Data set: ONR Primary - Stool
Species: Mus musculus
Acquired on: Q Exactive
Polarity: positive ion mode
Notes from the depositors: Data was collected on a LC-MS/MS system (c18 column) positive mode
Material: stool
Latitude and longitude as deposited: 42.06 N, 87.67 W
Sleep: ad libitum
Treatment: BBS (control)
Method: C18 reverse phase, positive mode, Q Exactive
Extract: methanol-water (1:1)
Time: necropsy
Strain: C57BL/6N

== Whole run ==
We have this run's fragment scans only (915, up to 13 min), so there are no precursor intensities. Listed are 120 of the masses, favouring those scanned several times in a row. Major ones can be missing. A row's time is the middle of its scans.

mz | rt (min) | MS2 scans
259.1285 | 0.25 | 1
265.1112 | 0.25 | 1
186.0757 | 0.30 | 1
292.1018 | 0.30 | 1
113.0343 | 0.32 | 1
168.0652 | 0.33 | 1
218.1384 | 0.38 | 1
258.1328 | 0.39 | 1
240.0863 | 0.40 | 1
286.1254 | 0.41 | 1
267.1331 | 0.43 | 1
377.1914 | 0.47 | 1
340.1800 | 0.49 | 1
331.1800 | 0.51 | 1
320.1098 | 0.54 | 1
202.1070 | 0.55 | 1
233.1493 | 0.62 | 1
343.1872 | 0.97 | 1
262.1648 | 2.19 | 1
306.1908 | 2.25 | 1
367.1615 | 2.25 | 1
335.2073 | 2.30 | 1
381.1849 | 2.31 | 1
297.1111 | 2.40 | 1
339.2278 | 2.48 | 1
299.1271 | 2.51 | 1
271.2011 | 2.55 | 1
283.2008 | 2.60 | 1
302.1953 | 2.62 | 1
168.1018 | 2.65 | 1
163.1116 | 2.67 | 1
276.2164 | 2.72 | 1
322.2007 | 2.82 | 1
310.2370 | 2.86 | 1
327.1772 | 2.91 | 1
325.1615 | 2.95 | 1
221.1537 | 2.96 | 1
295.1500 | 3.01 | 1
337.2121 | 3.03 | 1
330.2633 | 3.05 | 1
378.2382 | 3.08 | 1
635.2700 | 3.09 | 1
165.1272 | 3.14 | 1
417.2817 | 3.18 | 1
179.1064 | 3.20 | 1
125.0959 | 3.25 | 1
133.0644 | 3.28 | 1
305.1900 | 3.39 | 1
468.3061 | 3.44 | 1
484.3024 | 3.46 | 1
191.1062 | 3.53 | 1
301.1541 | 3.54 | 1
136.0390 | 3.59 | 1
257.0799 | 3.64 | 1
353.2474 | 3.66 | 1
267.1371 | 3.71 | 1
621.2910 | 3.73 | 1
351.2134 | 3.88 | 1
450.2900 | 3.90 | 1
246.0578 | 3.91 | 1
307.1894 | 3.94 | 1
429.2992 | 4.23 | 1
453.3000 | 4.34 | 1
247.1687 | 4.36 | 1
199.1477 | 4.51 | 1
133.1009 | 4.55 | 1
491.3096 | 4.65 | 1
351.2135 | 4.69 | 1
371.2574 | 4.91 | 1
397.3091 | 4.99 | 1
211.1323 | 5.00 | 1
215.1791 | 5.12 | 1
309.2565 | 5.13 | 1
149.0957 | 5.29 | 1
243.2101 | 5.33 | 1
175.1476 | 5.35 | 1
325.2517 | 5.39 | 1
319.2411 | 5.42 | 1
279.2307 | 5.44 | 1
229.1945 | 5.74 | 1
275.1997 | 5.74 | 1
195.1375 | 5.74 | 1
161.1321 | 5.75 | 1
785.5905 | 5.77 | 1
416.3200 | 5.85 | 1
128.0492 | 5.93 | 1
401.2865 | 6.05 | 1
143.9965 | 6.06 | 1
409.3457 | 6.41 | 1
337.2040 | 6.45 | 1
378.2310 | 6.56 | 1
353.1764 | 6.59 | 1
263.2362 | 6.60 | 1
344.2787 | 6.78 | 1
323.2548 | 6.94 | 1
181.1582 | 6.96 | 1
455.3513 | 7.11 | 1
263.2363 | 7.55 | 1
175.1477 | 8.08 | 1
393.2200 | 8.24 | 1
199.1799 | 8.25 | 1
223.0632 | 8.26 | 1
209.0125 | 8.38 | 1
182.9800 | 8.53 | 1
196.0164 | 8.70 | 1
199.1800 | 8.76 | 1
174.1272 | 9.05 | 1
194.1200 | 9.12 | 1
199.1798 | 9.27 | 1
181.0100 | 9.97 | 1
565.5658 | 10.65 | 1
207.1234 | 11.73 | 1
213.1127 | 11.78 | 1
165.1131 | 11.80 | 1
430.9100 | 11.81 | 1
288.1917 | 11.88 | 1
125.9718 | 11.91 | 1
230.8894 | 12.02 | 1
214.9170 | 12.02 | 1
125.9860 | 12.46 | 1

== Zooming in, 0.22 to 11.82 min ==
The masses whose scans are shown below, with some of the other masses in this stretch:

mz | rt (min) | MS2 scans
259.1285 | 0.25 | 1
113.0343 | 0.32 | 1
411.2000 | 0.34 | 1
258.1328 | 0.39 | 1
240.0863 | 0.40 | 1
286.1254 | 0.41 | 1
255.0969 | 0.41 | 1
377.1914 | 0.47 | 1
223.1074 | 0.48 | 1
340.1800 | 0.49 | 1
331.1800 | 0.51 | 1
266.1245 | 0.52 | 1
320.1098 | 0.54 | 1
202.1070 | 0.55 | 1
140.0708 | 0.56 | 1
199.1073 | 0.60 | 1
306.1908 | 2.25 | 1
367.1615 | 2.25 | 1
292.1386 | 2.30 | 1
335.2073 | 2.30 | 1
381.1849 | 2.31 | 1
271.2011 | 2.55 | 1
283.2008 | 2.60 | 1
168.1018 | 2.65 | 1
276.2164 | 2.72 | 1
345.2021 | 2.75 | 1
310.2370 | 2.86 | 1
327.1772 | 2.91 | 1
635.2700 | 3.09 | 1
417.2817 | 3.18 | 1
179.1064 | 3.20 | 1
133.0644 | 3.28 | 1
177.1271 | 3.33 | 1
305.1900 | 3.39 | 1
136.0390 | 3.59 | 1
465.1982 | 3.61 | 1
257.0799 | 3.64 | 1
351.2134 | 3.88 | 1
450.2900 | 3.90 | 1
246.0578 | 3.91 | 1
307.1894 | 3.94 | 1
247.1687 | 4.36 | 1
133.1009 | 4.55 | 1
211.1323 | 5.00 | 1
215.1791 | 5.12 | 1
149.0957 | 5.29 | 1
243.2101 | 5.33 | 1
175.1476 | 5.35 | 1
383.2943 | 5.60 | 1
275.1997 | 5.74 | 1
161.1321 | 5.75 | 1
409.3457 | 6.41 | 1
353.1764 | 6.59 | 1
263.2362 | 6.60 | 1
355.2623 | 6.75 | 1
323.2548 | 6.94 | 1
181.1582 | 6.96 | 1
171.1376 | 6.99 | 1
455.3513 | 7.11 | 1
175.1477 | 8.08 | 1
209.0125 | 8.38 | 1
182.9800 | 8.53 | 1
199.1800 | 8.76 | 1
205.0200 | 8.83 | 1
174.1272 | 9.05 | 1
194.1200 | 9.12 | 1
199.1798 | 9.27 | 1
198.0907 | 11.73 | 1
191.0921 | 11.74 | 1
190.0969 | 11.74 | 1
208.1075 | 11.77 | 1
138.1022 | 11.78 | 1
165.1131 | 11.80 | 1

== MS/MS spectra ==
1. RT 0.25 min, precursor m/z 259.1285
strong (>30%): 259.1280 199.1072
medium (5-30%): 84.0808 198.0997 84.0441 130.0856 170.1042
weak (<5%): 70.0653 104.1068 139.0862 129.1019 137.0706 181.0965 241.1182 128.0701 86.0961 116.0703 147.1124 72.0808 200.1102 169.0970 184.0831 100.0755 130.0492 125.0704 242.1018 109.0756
C11H19N2O5+; most likely C11H18N2O5 as [M+H]+. No structure assigned. Confidence 0.77. Class: Carboxylic acids and derivatives.
Assigned peaks:
- 70.0653 C4H8N+
- 72.0808 C4H10N+
- 84.0441 C4H6NO+
- 84.0808 C5H10N+
- 86.0961 C5H12N+
- 100.0755 C5H10NO+
- 104.1068 C5H14NO+
- 109.0756 C6H9N2+
- 116.0703 C5H10NO2+
- 125.0704 C6H9N2O+
- 128.0701 C6H10NO2+
- 129.1019 C6H13N2O+
- 130.0492 C5H8NO3+
- 130.0856 C6H12NO2+
- 137.0706 C7H9N2O+
- 139.0862 C7H11N2O+
- 147.1124 C6H15N2O2+
- 169.0970 C8H13N2O2+ loss of C3H6O3
- 181.0965 C9H13N2O2+ loss of C2H6O3
- 198.0997 C9H14N2O3+•
- 199.1072 C9H15N2O3+ loss of C2H4O2
- 241.1182 C11H17N2O4+ loss of H2O
- 242.1018 C11H16NO5+ loss of NH3
- 259.1280 precursor

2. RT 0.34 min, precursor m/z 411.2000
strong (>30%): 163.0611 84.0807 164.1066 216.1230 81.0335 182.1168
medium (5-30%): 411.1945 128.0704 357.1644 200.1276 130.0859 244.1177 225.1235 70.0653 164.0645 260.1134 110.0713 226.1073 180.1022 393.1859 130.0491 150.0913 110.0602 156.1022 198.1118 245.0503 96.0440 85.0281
Small ions: 164.1066 C10H14NO+, 156.1022 C8H14NO2+, 150.0913 C9H12NO+, 130.0859 C6H12NO2+, 130.0491 C5H8NO3+, 128.0704 C6H10NO2+, 110.0713 C5H8N3+, 110.0602 C6H8NO+, 96.0440 C5H6NO+, 85.0281 C4H5O2+, 84.0807 C5H10N+, 81.0335 C5H5O+, 70.0653 C4H8N+. No confident formula. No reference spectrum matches.

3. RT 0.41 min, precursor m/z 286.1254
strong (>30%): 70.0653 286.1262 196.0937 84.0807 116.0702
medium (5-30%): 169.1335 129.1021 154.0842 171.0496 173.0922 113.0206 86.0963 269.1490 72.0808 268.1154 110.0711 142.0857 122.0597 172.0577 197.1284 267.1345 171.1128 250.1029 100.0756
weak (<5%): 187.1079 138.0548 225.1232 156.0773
Composition C11H21NNaO6+; not identified further. Another ion of the same compound would help confirm this. Confidence 0.98.
Assigned peaks:
- 70.0653 C4H8N+
- 72.0808 C4H10N+
- 84.0807 C5H10N+
- 86.0963 C5H12N+
- 100.0756 C5H10NO+
- 113.0206 C3H6NaO3+
- 116.0702 C5H10NO2+
- 122.0597 C7H8NO+
- 138.0548 C7H8NO2+
- 142.0857 C7H12NO2+
- 154.0842 C6H13NNaO2+
- 172.0577 C5H11NNaO4+
- 196.0937 C8H15NNaO3+ loss of C3H6O3
- 268.1154 C11H19NNaO5+ loss of H2O
- 286.1262 precursor

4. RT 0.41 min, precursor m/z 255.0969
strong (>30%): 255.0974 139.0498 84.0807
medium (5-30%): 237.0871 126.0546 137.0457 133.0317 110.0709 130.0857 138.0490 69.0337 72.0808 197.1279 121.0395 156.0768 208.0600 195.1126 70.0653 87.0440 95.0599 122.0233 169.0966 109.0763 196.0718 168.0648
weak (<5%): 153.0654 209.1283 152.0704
Ion formula probably C11H15N2O5+. Confidence 0.57.
Assigned peaks:
- 69.0337 C4H5O+
- 70.0653 C4H8N+
- 72.0808 C4H10N+
- 84.0807 C5H10N+
- 87.0440 C4H7O2+
- 95.0599 C5H7N2+
- 109.0763 C6H9N2+
- 121.0395 C6H5N2O+
- 122.0233 C6H4NO2+
- 126.0546 C6H8NO2+
- 130.0857 C6H12NO2+
- 139.0498 C6H7N2O2+
- 152.0704 C8H10NO2+
- 153.0654 C7H9N2O2+
- 168.0648 C8H10NO3+ loss of C3H5NO2
- 169.0966 C8H13N2O2+ loss of C3H2O3
- 208.0600 C10H10NO4+ loss of CH5NO
- 237.0871 C11H13N2O4+ loss of H2O
- 255.0974 precursor

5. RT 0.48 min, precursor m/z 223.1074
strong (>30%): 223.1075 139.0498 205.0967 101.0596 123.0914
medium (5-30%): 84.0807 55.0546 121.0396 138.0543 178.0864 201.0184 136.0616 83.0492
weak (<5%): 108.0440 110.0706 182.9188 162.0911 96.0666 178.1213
C11H15N2O3+; most likely C11H14N2O3 as [M+H]+. No structure assigned. Confidence 0.77.
Assigned peaks:
- 55.0546 C4H7+
- 83.0492 C5H7O+
- 84.0807 C5H10N+
- 101.0596 C5H9O2+
- 108.0440 C6H6NO+
- 121.0396 C6H5N2O+
- 123.0914 C7H11N2+
- 138.0543 C7H8NO2+ loss of C4H7NO
- 139.0498 C6H7N2O2+ loss of C5H8O
- 162.0911 C10H12NO+ loss of CH3NO2
- 178.0864 C10H12NO2+ loss of CH3NO
- 205.0967 C11H13N2O2+ loss of H2O
- 223.1075 precursor
Possible structures for C11H14N2O3 [M+H]+ (probability):
- 2-(pentanoylamino)pyridine-3-carboxylic acid, CCCCC(=O)Nc1ncccc1C(=O)O (27%)
- other (73%)

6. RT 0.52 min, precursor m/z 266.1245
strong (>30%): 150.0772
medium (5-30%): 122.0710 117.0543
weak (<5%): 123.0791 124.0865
C11H16N5O3+; most likely C11H15N5O3 as [M+H]+. No structure assigned. Confidence 0.97.
Assigned peaks:
- 117.0543 C5H9O3+
- 122.0710 C6H8N3+
- 124.0865 C6H10N3+
- 150.0772 C6H8N5+
Possible structures for C11H15N5O3 [M+H]+ (probability):
- N6-Methyl-deoxyadenosine, CNc1ncnc2c1ncn2C1CC(O)C(CO)O1 (22%)
- other (78%)

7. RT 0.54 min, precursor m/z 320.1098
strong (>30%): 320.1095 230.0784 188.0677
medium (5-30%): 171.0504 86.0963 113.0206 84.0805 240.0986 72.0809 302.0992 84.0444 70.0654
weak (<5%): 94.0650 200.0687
C14H19NNaO6+; most likely C14H19NO6 as [M+Na]+. No structure assigned. Confidence 0.94. Class: Carboxylic acids and derivatives.
Assigned peaks:
- 70.0654 C4H8N+
- 72.0809 C4H10N+
- 84.0444 C4H6NO+
- 84.0805 C5H10N+
- 86.0963 C5H12N+
- 94.0650 C6H8N+
- 113.0206 C3H6NaO3+
- 188.0677 C9H11NNaO2+
- 200.0687 C10H11NNaO2+
- 230.0784 C11H13NNaO3+ loss of C3H6O3
- 240.0986 C13H15NNaO2+ loss of CH4O4
- 302.0992 C14H17NNaO5+ loss of H2O
- 320.1095 precursor
Possible structures for C14H19NO6 [M+Na]+ (probability):
- O=C(O)C(Cc1ccccc1)NC1OC(CO)C(O)C1O (7%)
- O=C(O)C(Cc1ccccc1)NCC(=O)C(O)C(O)CO (6%)
- O=CC(NC(Cc1ccccc1)C(=O)O)C(O)C(O)CO (in silico) (5%)
- other (82%)

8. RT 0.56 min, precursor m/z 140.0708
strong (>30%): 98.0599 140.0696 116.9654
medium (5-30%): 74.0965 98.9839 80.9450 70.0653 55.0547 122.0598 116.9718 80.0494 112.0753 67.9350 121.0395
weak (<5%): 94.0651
Composition C7H10NO2+; not identified further. Confidence 0.92.
Assigned peaks:
- 55.0547 C4H7+ loss of C3H3NO2
- 70.0653 C4H8N+ loss of C3H2O2
- 80.0494 C5H6N+ loss of C2H4O2
- 94.0651 C6H8N+ loss of CH2O2
- 98.0599 C5H8NO+ loss of C2H2O
- 112.0753 C6H10NO+ loss of CO
- 122.0598 C7H8NO+ loss of H2O
- 140.0696 precursor

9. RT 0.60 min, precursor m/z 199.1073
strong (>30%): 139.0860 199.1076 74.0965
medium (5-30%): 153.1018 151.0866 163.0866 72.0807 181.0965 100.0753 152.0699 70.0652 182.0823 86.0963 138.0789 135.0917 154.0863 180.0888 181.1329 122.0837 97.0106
C9H15N2O3+; most likely C9H14N2O3 as [M+H]+. No structure assigned. Confidence 0.82.
Assigned peaks:
- 70.0652 C4H8N+
- 72.0807 C4H10N+
- 74.0965 C4H12N+
- 86.0963 C5H12N+
- 100.0753 C5H10NO+ loss of C4H5NO2
- 135.0917 C8H11N2+ loss of CH2O2 + H2O
- 139.0860 C7H11N2O+ loss of C2H4O2
- 151.0866 C8H11N2O+ loss of CH4O2
- 152.0699 C8H10NO2+ loss of CH5NO
- 153.1018 C8H13N2O+ loss of CH2O2
- 154.0863 C8H12NO2+ loss of CH3NO
- 163.0866 C9H11N2O+ loss of 2 H2O
- 181.0965 C9H13N2O2+ loss of H2O
- 199.1076 precursor

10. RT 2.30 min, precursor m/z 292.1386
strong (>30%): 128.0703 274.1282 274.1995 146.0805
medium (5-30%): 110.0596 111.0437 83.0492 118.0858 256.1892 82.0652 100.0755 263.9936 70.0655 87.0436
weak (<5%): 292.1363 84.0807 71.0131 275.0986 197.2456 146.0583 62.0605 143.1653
Ion formula probably C12H22NO7+. This scan alone may not settle the call. Confidence 0.82.
Assigned peaks:
- 62.0605 C2H8NO+
- 70.0655 C4H8N+
- 71.0131 C3H3O2+
- 82.0652 C5H8N+
- 83.0492 C5H7O+
- 84.0807 C5H10N+
- 87.0436 C4H7O2+
- 100.0755 C5H10NO+
- 110.0596 C6H8NO+
- 111.0437 C6H7O2+
- 118.0858 C5H12NO2+
- 128.0703 C6H10NO2+
- 146.0805 C6H12NO3+
- 274.1282 C12H20NO6+ loss of H2O
- 292.1363 precursor

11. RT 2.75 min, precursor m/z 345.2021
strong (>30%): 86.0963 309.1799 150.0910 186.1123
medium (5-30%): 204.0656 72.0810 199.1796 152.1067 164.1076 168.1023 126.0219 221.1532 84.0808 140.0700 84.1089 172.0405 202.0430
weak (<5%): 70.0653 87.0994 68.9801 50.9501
Small ions: 168.1023 C9H14NO2+, 152.1067 C9H14NO+, 150.0910 C9H12NO+, 86.0963 C5H12N+, 84.0808 C5H10N+, 72.0810 C4H10N+. Tentative formulas, best first: C16H29N2O6+, score 0.09. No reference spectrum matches.

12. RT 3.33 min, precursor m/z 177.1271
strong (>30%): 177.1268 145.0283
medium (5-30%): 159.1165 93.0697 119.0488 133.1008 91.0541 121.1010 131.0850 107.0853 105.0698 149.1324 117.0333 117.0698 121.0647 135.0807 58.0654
C12H17O+; most likely C12H18O2 as [M+H-H2O]+. No structure assigned. This scan alone may not settle the call. Confidence 0.78.
Assigned peaks:
- 91.0541 C7H7+ loss of C5H10O
- 93.0697 C7H9+ loss of C5H8O
- 105.0698 C8H9+ loss of C4H8O
- 107.0853 C8H11+ loss of C4H6O
- 117.0698 C9H9+ loss of C3H8O
- 119.0488 C8H7O+ loss of C4H10
- 121.0647 C8H9O+ loss of C4H8
- 121.1010 C9H13+ loss of C3H4O
- 131.0850 C10H11+ loss of C2H6O
- 133.1008 C10H13+ loss of C2H4O
- 135.0807 C9H11O+ loss of C3H6
- 149.1324 C11H17+ loss of CO
- 159.1165 C12H15+ loss of H2O
- 177.1268 precursor

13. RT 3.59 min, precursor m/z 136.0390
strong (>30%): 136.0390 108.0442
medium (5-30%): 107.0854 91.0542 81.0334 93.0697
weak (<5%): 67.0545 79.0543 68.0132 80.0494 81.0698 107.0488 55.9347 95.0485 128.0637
Composition C7H6NO2+; not identified further. Confidence 0.91.
Assigned peaks:
- 68.0132 C3H2NO+ loss of C4H4O
- 80.0494 C5H6N+ loss of C2O2
- 81.0334 C5H5O+ loss of C2HNO
- 108.0442 C6H6NO+ loss of CO
- 136.0390 precursor

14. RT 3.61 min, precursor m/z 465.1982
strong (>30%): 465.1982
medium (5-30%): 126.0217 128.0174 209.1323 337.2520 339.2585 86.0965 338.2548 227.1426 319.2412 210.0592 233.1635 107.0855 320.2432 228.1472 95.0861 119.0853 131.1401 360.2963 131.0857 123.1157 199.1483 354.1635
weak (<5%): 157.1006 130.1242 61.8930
C24H30N2NaO6+; most likely C24H30N2O6 as [M+Na]+. No structure assigned. Confidence 0.91. Class: Cinnamic acids and derivatives. Another ion of the same compound would help confirm this.
Assigned peaks:
- 86.0965 C5H12N+
- 95.0861 C7H11+
- 107.0855 C8H11+
- 119.0853 C9H11+
- 123.1157 C9H15+
- 131.0857 C10H11+
- 157.1006 C12H13+
- 199.1483 C15H19+
- 209.1323 C16H17+
- 227.1426 C16H19O+
- 233.1635 C14H21N2O+
- 465.1982 precursor

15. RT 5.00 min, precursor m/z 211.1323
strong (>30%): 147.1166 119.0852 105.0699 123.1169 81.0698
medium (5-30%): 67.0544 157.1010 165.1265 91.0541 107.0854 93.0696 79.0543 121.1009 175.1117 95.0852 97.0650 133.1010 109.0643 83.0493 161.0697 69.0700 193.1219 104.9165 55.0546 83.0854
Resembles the [M+H]+ spectrum of FA 12:2;O2 (m/z 229.1434); the precursor differs by -H2O. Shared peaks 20, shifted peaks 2. That gives C12H19O3+. Likely change: water lost: an anhydro form, or an in-source dehydration ion of the same compound. The link is tentative.
Assigned peaks:
- 55.0546 C4H7+
- 67.0544 C5H7+
- 69.0700 C5H9+
- 79.0543 C6H7+
- 81.0698 C6H9+
- 83.0493 C5H7O+
- 83.0854 C6H11+
- 91.0541 C7H7+
- 93.0696 C7H9+
- 95.0852 C7H11+
- 97.0650 C6H9O+
- 105.0699 C8H9+
- 107.0854 C8H11+
- 109.0643 C7H9O+
- 119.0852 C9H11+ loss of C3H8O3
- 121.1009 C9H13+ loss of C3H6O3
- 123.1169 C9H15+ loss of C3H4O3
- 133.1010 C10H13+ loss of C2H6O3
- 147.1166 C11H15+ loss of CH2O2 + H2O
- 157.1010 C12H13+ loss of 3 H2O
- 165.1265 C11H17O+ loss of CH2O2
- 175.1117 C12H15O+ loss of 2 H2O
- 193.1219 C12H17O2+ loss of H2O

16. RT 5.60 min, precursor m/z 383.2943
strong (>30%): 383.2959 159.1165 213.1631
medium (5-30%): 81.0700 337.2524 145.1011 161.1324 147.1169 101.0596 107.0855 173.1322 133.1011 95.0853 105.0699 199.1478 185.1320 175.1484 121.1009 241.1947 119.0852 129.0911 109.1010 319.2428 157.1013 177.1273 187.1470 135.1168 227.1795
C26H39O2+; most likely C26H42O4 as [M+H-2H2O]+. No structure assigned. Confidence 0.88. Class: Steroids and steroid derivatives.
Assigned peaks:
- 81.0700 C6H9+
- 95.0853 C7H11+
- 101.0596 C5H9O2+
- 105.0699 C8H9+
- 107.0855 C8H11+
- 109.1010 C8H13+
- 119.0852 C9H11+
- 121.1009 C9H13+
- 129.0911 C7H13O2+
- 133.1011 C10H13+
- 135.1168 C10H15+
- 145.1011 C11H13+
- 147.1169 C11H15+
- 157.1013 C12H13+
- 159.1165 C12H15+
- 161.1324 C12H17+
- 173.1322 C13H17+
- 175.1484 C13H19+
- 177.1273 C12H17O+
- 185.1320 C14H17+
- 187.1470 C14H19+
- 199.1478 C15H19+
- 213.1631 C16H21+
- 227.1795 C17H23+
- 241.1947 C18H25+
- 319.2428 C24H31+
- 337.2524 C24H33O+ loss of C2H6O
- 383.2959 precursor
Possible structures for C26H42O4 [M+H-2H2O]+ (probability):
- CCOC(=O)CCC(C)C1CCC2C3C(O)CC4=CC(O)CCC4(C)C3CCC12C (in silico) (15%)
- other (85%)

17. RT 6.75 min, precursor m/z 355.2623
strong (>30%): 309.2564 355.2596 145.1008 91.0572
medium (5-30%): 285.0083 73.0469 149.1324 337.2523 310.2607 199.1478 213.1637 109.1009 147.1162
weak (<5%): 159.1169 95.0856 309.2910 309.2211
Mass differences fit H2O to 337.2523, CH2O2 to 309.2564. Small ions: 149.1324 C11H17+, 147.1162 C11H15+, 145.1008 C11H13+, 109.1009 C8H13+. No confident formula. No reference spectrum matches.

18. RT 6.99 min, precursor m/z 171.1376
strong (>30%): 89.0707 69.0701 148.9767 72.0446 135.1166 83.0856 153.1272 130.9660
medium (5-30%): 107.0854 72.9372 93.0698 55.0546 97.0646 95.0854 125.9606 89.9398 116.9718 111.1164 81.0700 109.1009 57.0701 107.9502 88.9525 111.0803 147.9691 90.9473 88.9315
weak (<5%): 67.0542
C10H19O2+; most likely C10H18O2 as [M+H]+. No structure assigned.

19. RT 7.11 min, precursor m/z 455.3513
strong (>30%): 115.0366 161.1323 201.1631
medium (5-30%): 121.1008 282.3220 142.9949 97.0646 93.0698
Ion formula probably C30H47O3+.

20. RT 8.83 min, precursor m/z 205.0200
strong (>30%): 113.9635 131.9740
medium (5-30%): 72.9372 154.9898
Likely inorganic or metal-containing ion. Confidence 0.80.

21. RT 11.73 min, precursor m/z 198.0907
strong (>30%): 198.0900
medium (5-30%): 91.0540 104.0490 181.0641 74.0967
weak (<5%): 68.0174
Composition C13H12NO+; not identified further. Confidence 0.99.
Assigned peaks:
- 91.0540 C7H7+
- 104.0490 C7H6N+ loss of C6H6O
- 181.0641 C13H9O+ loss of NH3
- 198.0900 precursor

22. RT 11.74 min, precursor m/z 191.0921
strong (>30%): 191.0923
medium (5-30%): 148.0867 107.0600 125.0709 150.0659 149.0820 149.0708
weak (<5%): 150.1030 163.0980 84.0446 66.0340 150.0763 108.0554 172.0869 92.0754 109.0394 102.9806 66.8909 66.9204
Composition C9H11N4O+; not identified further. Confidence 1.00.
Assigned peaks:
- 66.0340 C4H4N+
- 84.0446 C4H6NO+
- 107.0600 C6H7N2+ loss of C3H4N2O
- 108.0554 C5H6N3+ loss of C4H5NO
- 109.0394 C5H5N2O+ loss of C4H6N2
- 125.0709 C6H9N2O+ loss of C3H2N2
- 148.0867 C8H10N3+ loss of HNCO
- 149.0708 C8H9N2O+ loss of CH2N2
- 149.0820 C7H9N4+ loss of C2H2O
- 150.0659 C7H8N3O+ loss of C2H3N
- 163.0980 C8H11N4+ loss of CO
- 191.0923 precursor

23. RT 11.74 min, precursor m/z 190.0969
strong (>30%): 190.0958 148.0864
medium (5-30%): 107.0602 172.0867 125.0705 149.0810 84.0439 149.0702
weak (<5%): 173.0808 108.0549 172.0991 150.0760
Composition C10H12N3O+; not identified further. Confidence 1.00.
Assigned peaks:
- 84.0439 C4H6NO+
- 107.0602 C6H7N2+ loss of C4H5NO
- 108.0549 C5H6N3+ loss of C5H6O
- 125.0705 C6H9N2O+ loss of C4H3N
- 148.0864 C8H10N3+ loss of C2H2O
- 149.0702 C8H9N2O+ loss of C2H3N
- 172.0867 C10H10N3+ loss of H2O
- 190.0958 precursor

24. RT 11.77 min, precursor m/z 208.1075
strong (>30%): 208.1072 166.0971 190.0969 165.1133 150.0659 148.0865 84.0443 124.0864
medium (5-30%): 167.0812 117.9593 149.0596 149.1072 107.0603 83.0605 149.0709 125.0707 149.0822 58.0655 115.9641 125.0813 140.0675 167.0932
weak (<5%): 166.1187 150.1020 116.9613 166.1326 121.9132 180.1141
Composition C10H14N3O2+; not identified further. Confidence 1.00.
Assigned peaks:
- 58.0655 C3H8N+
- 83.0605 C4H7N2+
- 84.0443 C4H6NO+
- 107.0603 C6H7N2+
- 124.0864 C6H10N3+ loss of C4H4O2
- 125.0707 C6H9N2O+ loss of C4H5NO
- 148.0865 C8H10N3+ loss of C2H4O2
- 149.0596 C9H9O2+ loss of CH5N3
- 149.0709 C8H9N2O+ loss of C2H5NO
- 149.1072 C9H13N2+ loss of CHNO2
- 150.0659 C7H8N3O+ loss of C3H6O
- 150.1020 C8H12N3+ loss of C2H2O2
- 166.0971 C8H12N3O+ loss of C2H2O
- 167.0812 C8H11N2O2+ loss of C2H3N
- 190.0969 C10H12N3O+ loss of H2O
- 208.1072 precursor

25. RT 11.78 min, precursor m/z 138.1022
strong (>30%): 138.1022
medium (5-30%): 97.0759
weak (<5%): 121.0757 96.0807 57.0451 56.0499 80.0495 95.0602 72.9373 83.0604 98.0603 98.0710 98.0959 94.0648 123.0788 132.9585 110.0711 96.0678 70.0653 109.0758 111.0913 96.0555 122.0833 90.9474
Composition C7H12N3+; not identified further. Confidence 1.00.
Assigned peaks:
- 56.0499 C3H6N+ loss of C4H6N2
- 57.0451 C2H5N2+ loss of C5H7N
- 70.0653 C4H8N+ loss of C3H4N2
- 80.0495 C5H6N+ loss of C2H6N2
- 83.0604 C4H7N2+ loss of C3H5N
- 94.0648 C6H8N+ loss of CH4N2
- 95.0602 C5H7N2+ loss of C2H5N
- 96.0555 C4H6N3+ loss of C3H6
- 96.0807 C6H10N+ loss of CH2N2
- 97.0759 C5H9N2+ loss of C2H3N
- 98.0710 C4H8N3+ loss of C3H4
- 98.0959 C6H12N+ loss of CN2
- 109.0758 C6H9N2+ loss of CH3N
- 110.0711 C5H8N3+ loss of C2H4
- 111.0913 C6H11N2+ loss of HCN
- 121.0757 C7H9N2+ loss of NH3
- 138.1022 precursor

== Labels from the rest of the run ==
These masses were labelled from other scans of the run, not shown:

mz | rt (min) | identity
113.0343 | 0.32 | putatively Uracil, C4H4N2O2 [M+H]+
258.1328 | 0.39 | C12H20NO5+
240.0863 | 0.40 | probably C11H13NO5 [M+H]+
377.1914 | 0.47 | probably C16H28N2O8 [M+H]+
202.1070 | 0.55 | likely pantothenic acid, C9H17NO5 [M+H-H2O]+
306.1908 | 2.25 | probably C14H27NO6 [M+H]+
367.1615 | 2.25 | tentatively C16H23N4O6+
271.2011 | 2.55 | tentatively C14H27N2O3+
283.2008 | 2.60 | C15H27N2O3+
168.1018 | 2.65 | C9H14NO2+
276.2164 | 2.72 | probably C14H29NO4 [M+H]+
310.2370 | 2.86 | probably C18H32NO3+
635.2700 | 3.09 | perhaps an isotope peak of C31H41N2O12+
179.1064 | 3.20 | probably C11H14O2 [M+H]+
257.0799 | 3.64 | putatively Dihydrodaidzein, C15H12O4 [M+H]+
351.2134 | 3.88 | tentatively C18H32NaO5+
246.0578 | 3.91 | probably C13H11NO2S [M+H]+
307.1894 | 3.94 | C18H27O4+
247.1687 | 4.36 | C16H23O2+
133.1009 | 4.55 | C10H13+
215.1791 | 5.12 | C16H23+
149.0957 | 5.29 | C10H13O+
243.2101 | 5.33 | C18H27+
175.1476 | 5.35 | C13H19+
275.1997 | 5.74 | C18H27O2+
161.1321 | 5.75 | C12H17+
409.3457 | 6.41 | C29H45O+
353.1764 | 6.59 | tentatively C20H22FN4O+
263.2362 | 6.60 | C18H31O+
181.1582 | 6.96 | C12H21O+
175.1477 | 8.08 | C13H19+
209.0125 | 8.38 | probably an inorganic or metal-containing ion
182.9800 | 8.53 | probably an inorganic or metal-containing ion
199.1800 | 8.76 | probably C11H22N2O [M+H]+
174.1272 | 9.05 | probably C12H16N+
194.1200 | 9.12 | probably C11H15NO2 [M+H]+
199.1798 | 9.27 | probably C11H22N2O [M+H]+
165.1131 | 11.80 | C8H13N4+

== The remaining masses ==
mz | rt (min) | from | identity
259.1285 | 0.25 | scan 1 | probably C11H18N2O5 [M+H]+
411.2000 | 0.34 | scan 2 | no label
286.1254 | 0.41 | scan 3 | probably C11H21NNaO6+
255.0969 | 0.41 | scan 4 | tentatively C11H15N2O5+
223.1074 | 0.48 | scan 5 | probably C11H14N2O3 [M+H]+
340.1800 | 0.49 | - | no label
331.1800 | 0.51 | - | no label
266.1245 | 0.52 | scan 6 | probably C11H15N5O3 [M+H]+
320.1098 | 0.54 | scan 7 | probably C14H19NO6 [M+Na]+
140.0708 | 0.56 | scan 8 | C7H10NO2+
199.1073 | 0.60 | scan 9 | probably C9H14N2O3 [M+H]+
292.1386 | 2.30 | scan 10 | tentatively C12H22NO7+
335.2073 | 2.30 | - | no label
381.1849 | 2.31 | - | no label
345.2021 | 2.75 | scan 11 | no label
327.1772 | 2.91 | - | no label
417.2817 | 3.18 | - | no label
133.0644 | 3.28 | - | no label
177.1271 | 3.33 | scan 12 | probably C12H18O2 [M+H-H2O]+
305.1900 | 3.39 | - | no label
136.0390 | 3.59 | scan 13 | C7H6NO2+
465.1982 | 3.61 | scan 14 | probably C24H30N2O6 [M+Na]+
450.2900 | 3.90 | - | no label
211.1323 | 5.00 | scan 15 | C12H19O3+
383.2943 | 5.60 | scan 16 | probably C26H42O4 [M+H-2H2O]+
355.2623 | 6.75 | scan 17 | no label
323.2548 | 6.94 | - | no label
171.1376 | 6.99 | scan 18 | probably C10H18O2 [M+H]+
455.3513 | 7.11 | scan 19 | tentatively C30H47O3+
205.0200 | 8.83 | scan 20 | probably an inorganic or metal-containing ion
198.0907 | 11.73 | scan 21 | C13H12NO+
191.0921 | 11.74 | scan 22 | C9H11N4O+
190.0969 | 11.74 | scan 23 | C10H12N3O+
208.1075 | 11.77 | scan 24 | C10H14N3O2+
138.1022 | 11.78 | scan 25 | C7H12N3+